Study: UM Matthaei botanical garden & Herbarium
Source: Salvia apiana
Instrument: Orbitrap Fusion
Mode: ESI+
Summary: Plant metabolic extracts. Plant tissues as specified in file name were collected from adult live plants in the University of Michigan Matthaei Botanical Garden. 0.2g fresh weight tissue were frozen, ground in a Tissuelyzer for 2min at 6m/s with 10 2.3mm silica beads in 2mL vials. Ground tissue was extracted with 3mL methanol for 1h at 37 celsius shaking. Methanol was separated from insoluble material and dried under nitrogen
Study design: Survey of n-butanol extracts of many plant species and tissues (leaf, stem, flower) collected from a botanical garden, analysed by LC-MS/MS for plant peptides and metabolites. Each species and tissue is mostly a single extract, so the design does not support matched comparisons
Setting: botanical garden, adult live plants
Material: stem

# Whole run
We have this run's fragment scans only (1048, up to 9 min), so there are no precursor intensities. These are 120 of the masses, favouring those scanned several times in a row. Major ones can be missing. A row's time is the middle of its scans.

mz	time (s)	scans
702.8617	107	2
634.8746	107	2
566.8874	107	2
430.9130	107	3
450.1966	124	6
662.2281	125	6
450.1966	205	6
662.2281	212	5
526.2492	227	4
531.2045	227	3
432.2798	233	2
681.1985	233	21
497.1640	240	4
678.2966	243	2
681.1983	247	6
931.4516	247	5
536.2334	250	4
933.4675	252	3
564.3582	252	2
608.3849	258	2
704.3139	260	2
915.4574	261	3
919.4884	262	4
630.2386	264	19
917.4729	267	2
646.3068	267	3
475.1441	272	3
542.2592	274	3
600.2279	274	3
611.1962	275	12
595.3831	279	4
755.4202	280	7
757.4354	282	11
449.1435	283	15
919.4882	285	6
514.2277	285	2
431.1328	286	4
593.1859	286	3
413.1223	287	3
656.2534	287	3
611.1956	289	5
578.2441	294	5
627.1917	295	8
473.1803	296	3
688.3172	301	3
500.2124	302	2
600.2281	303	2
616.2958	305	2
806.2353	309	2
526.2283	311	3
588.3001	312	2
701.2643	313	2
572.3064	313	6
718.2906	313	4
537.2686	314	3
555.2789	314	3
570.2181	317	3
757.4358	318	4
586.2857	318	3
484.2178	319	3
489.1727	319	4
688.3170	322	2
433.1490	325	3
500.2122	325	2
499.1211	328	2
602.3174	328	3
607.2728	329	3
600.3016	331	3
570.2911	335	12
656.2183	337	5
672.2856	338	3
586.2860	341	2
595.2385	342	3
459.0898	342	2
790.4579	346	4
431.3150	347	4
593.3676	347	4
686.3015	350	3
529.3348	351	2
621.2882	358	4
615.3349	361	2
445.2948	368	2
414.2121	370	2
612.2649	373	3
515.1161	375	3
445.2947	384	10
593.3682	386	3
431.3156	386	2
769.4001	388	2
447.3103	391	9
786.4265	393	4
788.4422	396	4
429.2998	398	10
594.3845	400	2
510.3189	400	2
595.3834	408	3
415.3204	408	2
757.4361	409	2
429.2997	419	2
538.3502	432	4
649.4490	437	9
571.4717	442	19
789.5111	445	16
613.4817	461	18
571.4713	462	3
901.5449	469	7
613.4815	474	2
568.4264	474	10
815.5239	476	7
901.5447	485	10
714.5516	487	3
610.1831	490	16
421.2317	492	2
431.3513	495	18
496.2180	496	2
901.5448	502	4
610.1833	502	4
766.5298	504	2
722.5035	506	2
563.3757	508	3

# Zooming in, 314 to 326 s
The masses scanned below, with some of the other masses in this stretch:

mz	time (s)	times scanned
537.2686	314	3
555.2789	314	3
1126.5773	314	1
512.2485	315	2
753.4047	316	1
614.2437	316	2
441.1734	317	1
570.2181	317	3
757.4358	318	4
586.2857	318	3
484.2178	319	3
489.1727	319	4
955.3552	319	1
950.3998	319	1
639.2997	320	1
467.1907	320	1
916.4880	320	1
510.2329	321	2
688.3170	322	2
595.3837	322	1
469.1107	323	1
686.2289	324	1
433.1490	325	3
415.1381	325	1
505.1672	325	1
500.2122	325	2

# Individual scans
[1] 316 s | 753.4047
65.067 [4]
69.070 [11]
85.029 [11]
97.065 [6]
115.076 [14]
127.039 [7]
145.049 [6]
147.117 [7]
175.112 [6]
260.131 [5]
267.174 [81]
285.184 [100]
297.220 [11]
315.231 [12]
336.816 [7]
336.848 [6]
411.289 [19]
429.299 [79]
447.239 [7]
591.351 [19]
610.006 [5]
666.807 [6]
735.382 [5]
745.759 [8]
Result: Composition C39H61O14+; not identified further. Likely class: Steroids and steroid derivatives.
Fragment ions: m/z 69.070 C5H9+ | m/z 85.029 C4H5O2+ | m/z 97.065 C6H9O+ | m/z 115.076 C6H11O2+ | m/z 127.039 C6H7O3+ | m/z 145.049 C6H9O4+ | m/z 147.117 C11H15+ | m/z 175.112 C12H15O+ | m/z 267.174 C19H23O+ | m/z 285.184 C19H25O2+ | m/z 297.220 C21H29O+ | m/z 315.231 C21H31O2+ | m/z 411.289 C27H39O3+ | m/z 429.299 C27H41O4+ | m/z 447.239 C25H35O7+ | m/z 591.351 C33H51O9+ (C6H10O5 lost)

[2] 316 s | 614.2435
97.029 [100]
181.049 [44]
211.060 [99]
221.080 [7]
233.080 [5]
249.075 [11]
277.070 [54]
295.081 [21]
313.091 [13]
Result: C28H40NO14+; most likely C28H36O14 as [M+NH4]+. No structure assigned. Likely class: Tannins.
Fragment ions: m/z 97.029 C5H5O2+ | m/z 181.049 C9H9O4+ | m/z 211.060 C10H11O5+ | m/z 221.080 C12H13O4+ | m/z 233.080 C13H13O4+ | m/z 249.075 C13H13O5+ | m/z 277.070 C14H13O6+ | m/z 295.081 C14H15O7+ | m/z 313.091 C14H17O8+

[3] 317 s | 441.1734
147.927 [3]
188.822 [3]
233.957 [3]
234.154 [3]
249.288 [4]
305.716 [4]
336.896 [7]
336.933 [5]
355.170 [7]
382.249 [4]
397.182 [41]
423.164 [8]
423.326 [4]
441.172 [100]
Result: C19H30NaO10+; most likely C19H30O10 as [M+Na]+. No structure assigned. This scan alone may not settle the call.
Fragment ions: m/z 397.182 C18H30NaO8+ (CO2 lost) | m/z 423.164 C19H28NaO9+ (H2O lost) | m/z 441.172 C19H30NaO10+ (precursor)
Chance of each structure for C19H30O10 [M+Na]+: CC(C)C1=CC(OC2OC(COC(=O)CC(=O)O)C(O)C(O)C2O)C(C)(O)CC1 (0.15) | C=CC(C)(O)CCC=C(C)COC1OC(COC(=O)CC(=O)O)C(O)C(O)C1O (in silico) (0.04) | other (0.81)

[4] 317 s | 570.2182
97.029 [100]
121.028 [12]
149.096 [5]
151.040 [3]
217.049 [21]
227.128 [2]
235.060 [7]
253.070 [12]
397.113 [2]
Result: Tentatively O=C(OCC1(O)COC(OC2C(Oc3ccc(CCO)cc3)OC(CO)C(O)C2O)C1O)c1ccc(O)cc1 or a related isomer (C26H32O13, [M+NH4]+). Likely class: Organooxygen compounds.
Fragment ions: m/z 97.029 C5H5O2+ | m/z 121.028 C7H5O2+ | m/z 149.096 C10H13O+ | m/z 217.049 C12H9O4+ | m/z 235.060 C12H11O5+ | m/z 253.070 C12H13O6+

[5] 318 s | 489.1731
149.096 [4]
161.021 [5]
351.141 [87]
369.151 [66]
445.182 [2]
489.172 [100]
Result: C23H30NaO10+; most likely C23H30O10 as [M+Na]+. No structure assigned.
Fragment ions: m/z 149.096 C10H13O+ | m/z 161.021 C7H6NaO3+ | m/z 351.141 C16H24NaO7+ (C7H6O3 lost) | m/z 369.151 C16H26NaO8+ (C7H4O2 lost) | m/z 489.172 C23H30NaO10+ (precursor)

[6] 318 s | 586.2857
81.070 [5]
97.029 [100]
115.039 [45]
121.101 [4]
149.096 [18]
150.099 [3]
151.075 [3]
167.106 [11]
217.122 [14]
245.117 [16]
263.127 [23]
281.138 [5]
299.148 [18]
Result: C28H44NO12+; most likely C28H40O12 as [M+NH4]+. No structure assigned.
Fragment ions: m/z 81.070 C6H9+ | m/z 97.029 C5H5O2+ | m/z 115.039 C5H7O3+ | m/z 149.096 C10H13O+ | m/z 167.106 C10H15O2+ | m/z 217.122 C14H17O2+ | m/z 245.117 C15H17O3+ | m/z 263.127 C15H19O4+ | m/z 281.138 C15H21O5+ | m/z 299.148 C15H23O6+

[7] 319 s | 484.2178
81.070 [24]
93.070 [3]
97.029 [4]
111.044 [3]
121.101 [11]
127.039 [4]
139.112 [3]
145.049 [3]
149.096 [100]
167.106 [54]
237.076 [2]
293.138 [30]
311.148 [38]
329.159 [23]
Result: Elutes with scan 5, and together they fit one molecule, C23H30O10, as [M+Na]+ there and [M+NH4]+ here. So this ion is probably C23H34NO10+.
Fragment ions: m/z 81.070 C6H9+ | m/z 121.101 C9H13+ | m/z 127.039 C6H7O3+ | m/z 149.096 C10H13O+ | m/z 167.106 C10H15O2+ | m/z 293.138 C16H21O5+ (C7H13NO5 lost) | m/z 311.148 C16H23O6+ (C7H11NO4 lost) | m/z 329.159 C16H25O7+ (C7H9NO3 lost)

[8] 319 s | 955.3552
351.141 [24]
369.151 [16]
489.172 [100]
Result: Elutes with scan 5, and together they fit one molecule, C23H30O10, as [M+Na]+ there and [2M+Na]+ here. That would make the ion C46H60NaO20+.
Fragment ions: m/z 351.141 C16H24NaO7+ | m/z 369.151 C16H26NaO8+ | m/z 489.172 C23H30NaO10+

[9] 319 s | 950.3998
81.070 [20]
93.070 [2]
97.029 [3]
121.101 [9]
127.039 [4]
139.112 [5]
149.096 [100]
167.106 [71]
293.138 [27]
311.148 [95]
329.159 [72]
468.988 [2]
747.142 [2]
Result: C46H64NO20+; most likely C23H30O10 as [2M+NH4]+. No structure assigned. Likely class: Saccharolipids. This ion alone may not settle the call.
Fragment ions: m/z 81.070 C6H9+ | m/z 121.101 C9H13+ | m/z 139.112 C9H15O+ | m/z 149.096 C10H13O+ | m/z 167.106 C10H15O2+ | m/z 293.138 C16H21O5+ | m/z 311.148 C16H23O6+ | m/z 329.159 C16H25O7+

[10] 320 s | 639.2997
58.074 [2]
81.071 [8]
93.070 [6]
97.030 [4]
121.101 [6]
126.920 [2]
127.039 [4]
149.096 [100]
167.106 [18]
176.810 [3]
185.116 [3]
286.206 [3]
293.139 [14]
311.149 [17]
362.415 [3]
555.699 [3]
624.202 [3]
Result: Ion formula probably C32H47O13+.
Fragment ions: m/z 81.071 C6H9+ | m/z 93.070 C7H9+ | m/z 121.101 C9H13+ | m/z 127.039 C6H7O3+ | m/z 149.096 C10H13O+ | m/z 167.106 C10H15O2+ | m/z 293.139 C16H21O5+ | m/z 311.149 C16H23O6+

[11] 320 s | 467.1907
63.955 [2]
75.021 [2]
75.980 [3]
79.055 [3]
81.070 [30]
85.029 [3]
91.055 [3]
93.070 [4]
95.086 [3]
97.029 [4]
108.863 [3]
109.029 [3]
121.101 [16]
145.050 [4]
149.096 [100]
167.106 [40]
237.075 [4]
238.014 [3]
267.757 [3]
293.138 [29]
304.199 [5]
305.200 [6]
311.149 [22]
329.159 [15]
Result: Comes out with scan 5, and the two masses fit one molecule, C23H30O10, as [M+Na]+ there and [M+H]+ here. The ion is then C23H31O10+.
Fragment ions: m/z 81.070 C6H9+ | m/z 97.029 C5H5O2+ | m/z 121.101 C9H13+ | m/z 149.096 C10H13O+ | m/z 167.106 C10H15O2+ | m/z 293.138 C16H21O5+ (C7H10O5 lost) | m/z 311.149 C16H23O6+ (C7H8O4 lost) | m/z 329.159 C16H25O7+ (C7H6O3 lost)

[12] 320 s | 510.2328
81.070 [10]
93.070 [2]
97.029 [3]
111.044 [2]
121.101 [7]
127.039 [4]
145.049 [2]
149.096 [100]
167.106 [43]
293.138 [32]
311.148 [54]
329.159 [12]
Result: C25H36NO10+; most likely C25H32O10 as [M+NH4]+. No structure assigned.
Fragment ions: m/z 81.070 C6H9+ | m/z 121.101 C9H13+ | m/z 127.039 C6H7O3+ | m/z 149.096 C10H13O+ | m/z 167.106 C10H15O2+ | m/z 293.138 C16H21O5+ | m/z 311.148 C16H23O6+ (C9H13NO4 lost) | m/z 329.159 C16H25O7+ (C9H11NO3 lost)
Chance of each structure for C25H32O10 [M+NH4]+: CC(C)(O)C1CC=C(C(=O)OCC2OC(Oc3ccc(C=CC(=O)O)cc3)C(O)C(O)C2O)CC1 (in silico) (0.14) | other (0.86)

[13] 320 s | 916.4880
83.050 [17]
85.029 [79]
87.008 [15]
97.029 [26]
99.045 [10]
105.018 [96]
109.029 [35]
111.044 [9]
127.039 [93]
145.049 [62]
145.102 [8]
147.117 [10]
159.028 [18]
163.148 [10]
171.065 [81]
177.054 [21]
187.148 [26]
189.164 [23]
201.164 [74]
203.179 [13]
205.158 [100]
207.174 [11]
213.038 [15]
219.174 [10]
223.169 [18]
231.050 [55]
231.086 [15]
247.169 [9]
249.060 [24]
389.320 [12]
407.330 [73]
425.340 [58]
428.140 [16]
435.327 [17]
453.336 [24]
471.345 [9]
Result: C45H74NO18+; most likely C45H70O18 as [M+NH4]+. No structure assigned.
Fragment ions: m/z 83.050 C5H7O+ | m/z 85.029 C4H5O2+ | m/z 87.008 C3H3O3+ | m/z 97.029 C5H5O2+ | m/z 99.045 C5H7O2+ | m/z 105.018 C3H5O4+ | m/z 109.029 C6H5O2+ | m/z 111.044 C6H7O2+ | m/z 127.039 C6H7O3+ | m/z 145.049 C6H9O4+ | m/z 145.102 C11H13+ | m/z 147.117 C11H15+ | m/z 159.028 C6H7O5+ | m/z 163.148 C12H19+ | m/z 171.065 C8H11O4+ | m/z 177.054 C10H9O3+ | m/z 187.148 C14H19+ | m/z 189.164 C14H21+ | m/z 201.164 C15H21+ | m/z 203.179 C15H23+ | m/z 205.158 C14H21O+ | m/z 207.174 C14H23O+ | m/z 213.038 C9H9O6+ | m/z 219.174 C15H23O+ | m/z 223.169 C14H23O2+ | m/z 231.050 C9H11O7+ | m/z 231.086 C10H15O6+ | m/z 247.169 C16H23O2+ | m/z 249.060 C9H13O8+ | m/z 389.320 C29H41+ | m/z 407.330 C29H43O+ | m/z 425.340 C29H45O2+ | m/z 428.140 C15H26NO13+ | m/z 435.327 C30H43O2+ | m/z 453.336 C30H45O3+ | m/z 471.345 C30H47O4+

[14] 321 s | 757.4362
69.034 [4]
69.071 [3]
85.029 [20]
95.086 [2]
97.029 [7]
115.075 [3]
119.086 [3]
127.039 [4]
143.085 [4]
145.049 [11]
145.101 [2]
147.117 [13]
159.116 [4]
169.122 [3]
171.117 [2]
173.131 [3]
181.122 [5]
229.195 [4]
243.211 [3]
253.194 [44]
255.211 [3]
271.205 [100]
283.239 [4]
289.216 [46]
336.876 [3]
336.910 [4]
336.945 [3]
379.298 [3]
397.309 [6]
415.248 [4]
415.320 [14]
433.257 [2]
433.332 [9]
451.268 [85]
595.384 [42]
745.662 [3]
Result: C39H65O14+; most likely C39H64O14 as [M+H]+. No structure assigned. Likely class: Steroids and steroid derivatives.
Fragment ions: m/z 85.029 C4H5O2+ | m/z 97.029 C5H5O2+ | m/z 127.039 C6H7O3+ | m/z 143.085 C11H11+ | m/z 145.049 C6H9O4+ | m/z 147.117 C11H15+ | m/z 159.116 C12H15+ | m/z 181.122 C11H17O2+ | m/z 253.194 C19H25+ | m/z 271.205 C19H27O+ | m/z 289.216 C19H29O2+ | m/z 397.309 C27H41O2+ | m/z 415.248 C25H35O5+ | m/z 415.320 C27H43O3+ | m/z 433.332 C27H45O4+ | m/z 451.268 C25H39O7+ | m/z 595.384 C33H55O9+ (C6H10O5 lost)

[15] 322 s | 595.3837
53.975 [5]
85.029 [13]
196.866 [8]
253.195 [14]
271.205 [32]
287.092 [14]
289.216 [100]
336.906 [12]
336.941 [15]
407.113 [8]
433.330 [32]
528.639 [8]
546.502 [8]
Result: C33H55O9+; most likely C33H54O9 as [M+H]+. No structure assigned. Likely class: Steroids and steroid derivatives.
Fragment ions: m/z 85.029 C4H5O2+ | m/z 253.195 C19H25+ | m/z 271.205 C19H27O+ | m/z 287.092 C16H15O5+ | m/z 289.216 C19H29O2+ | m/z 433.330 C27H45O4+ (C6H10O5 lost)

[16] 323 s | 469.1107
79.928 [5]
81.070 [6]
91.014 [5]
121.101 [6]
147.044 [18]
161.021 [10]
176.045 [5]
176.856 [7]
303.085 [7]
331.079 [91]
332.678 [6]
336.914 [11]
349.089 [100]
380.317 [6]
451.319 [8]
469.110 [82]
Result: C22H22NaO10+; most likely C22H22O10 as [M+Na]+. No structure assigned. Likely class: Cinnamic acids and derivatives.
Fragment ions: m/z 81.070 C6H9+ | m/z 121.101 C9H13+ | m/z 147.044 C9H7O2+ | m/z 161.021 C7H6NaO3+ | m/z 331.079 C15H16NaO7+ (C7H6O3 lost) | m/z 349.089 C15H18NaO8+ (C7H4O2 lost) | m/z 469.110 C22H22NaO10+ (precursor)
Chance of each structure for C22H22O10 [M+Na]+: O=C(C=Cc1ccc(O)cc1)OCC1OC(OC(=O)c2ccc(O)cc2)C(O)C(O)C1O (0.13) | O=C(C=Cc1ccc(O)cc1)OCC1OC(Oc2ccccc2C(=O)O)C(O)C(O)C1O (in silico) (0.03) | other (0.84)

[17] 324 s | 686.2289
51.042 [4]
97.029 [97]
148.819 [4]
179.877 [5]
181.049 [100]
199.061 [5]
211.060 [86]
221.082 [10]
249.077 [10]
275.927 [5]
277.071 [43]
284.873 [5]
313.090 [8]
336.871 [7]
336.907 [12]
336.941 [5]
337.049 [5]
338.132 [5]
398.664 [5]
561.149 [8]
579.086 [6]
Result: C30H40NO17+; most likely C30H36O17 as [M+NH4]+. No structure assigned. Likely class: Tannins.
Fragment ions: m/z 97.029 C5H5O2+ | m/z 181.049 C9H9O4+ | m/z 211.060 C10H11O5+ | m/z 221.082 C12H13O4+ | m/z 249.077 C13H13O5+ | m/z 277.071 C14H13O6+ | m/z 313.090 C14H17O8+

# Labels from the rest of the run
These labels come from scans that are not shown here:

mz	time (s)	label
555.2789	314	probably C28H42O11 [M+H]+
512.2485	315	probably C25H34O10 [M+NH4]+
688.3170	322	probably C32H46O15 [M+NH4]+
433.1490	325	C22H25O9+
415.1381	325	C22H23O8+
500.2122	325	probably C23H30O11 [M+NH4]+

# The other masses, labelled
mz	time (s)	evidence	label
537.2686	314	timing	probably [M+H-H2O]+ of the molecule that gives 555.2789 (C28H42O11)
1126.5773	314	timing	probably [2M+NH4]+ of the molecule that gives 555.2789 (C28H42O11)
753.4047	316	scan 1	C39H61O14+
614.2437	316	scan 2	probably C28H36O14 [M+NH4]+
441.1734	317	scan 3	probably C19H30O10 [M+Na]+
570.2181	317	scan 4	tentatively O=C(OCC1(O)COC(OC2C(Oc3ccc(CCO)cc3)OC(CO)C(O)C2O)C1O)c1ccc(O)cc1 or an isomer, C26H32O13 [M+NH4]+
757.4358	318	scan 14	probably C39H64O14 [M+H]+
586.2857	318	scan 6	probably C28H40O12 [M+NH4]+
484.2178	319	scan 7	probably C23H30O10 [M+NH4]+
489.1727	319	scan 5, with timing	probably [M+Na]+ of the molecule that gives 484.2178 (C23H30O10)
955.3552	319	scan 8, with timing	probably [2M+Na]+ of the molecule that gives 484.2178 (C23H30O10)
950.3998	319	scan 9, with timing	probably [2M+NH4]+ of the molecule that gives 484.2178 (C23H30O10)
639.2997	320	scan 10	tentatively C32H47O13+
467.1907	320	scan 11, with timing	probably [M+H]+ of the molecule that gives 484.2178 (C23H30O10)
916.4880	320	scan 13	probably C45H70O18 [M+NH4]+
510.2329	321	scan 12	probably C25H32O10 [M+NH4]+
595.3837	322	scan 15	probably C33H54O9 [M+H]+
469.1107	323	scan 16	probably C22H22O10 [M+Na]+
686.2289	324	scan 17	probably C30H36O17 [M+NH4]+
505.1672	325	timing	probably [M+Na]+ of the molecule that gives 500.2122 (C23H30O11)

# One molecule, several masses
- At 314 s, 3 masses probably come from one molecule, C28H42O11: 555.2789 [M+H]+, 537.2686 [M+H-H2O]+ and 1126.5773 [2M+NH4]+.
- At 319 s, 5 masses probably come from one molecule, C23H30O10: 484.2178 [M+NH4]+, 467.1907 [M+H]+, 489.1727 [M+Na]+, 955.3552 [2M+Na]+ and 950.3998 [2M+NH4]+.
- At 325 s, 2 masses probably come from one molecule, C23H30O11: 500.2122 [M+NH4]+ and 505.1672 [M+Na]+.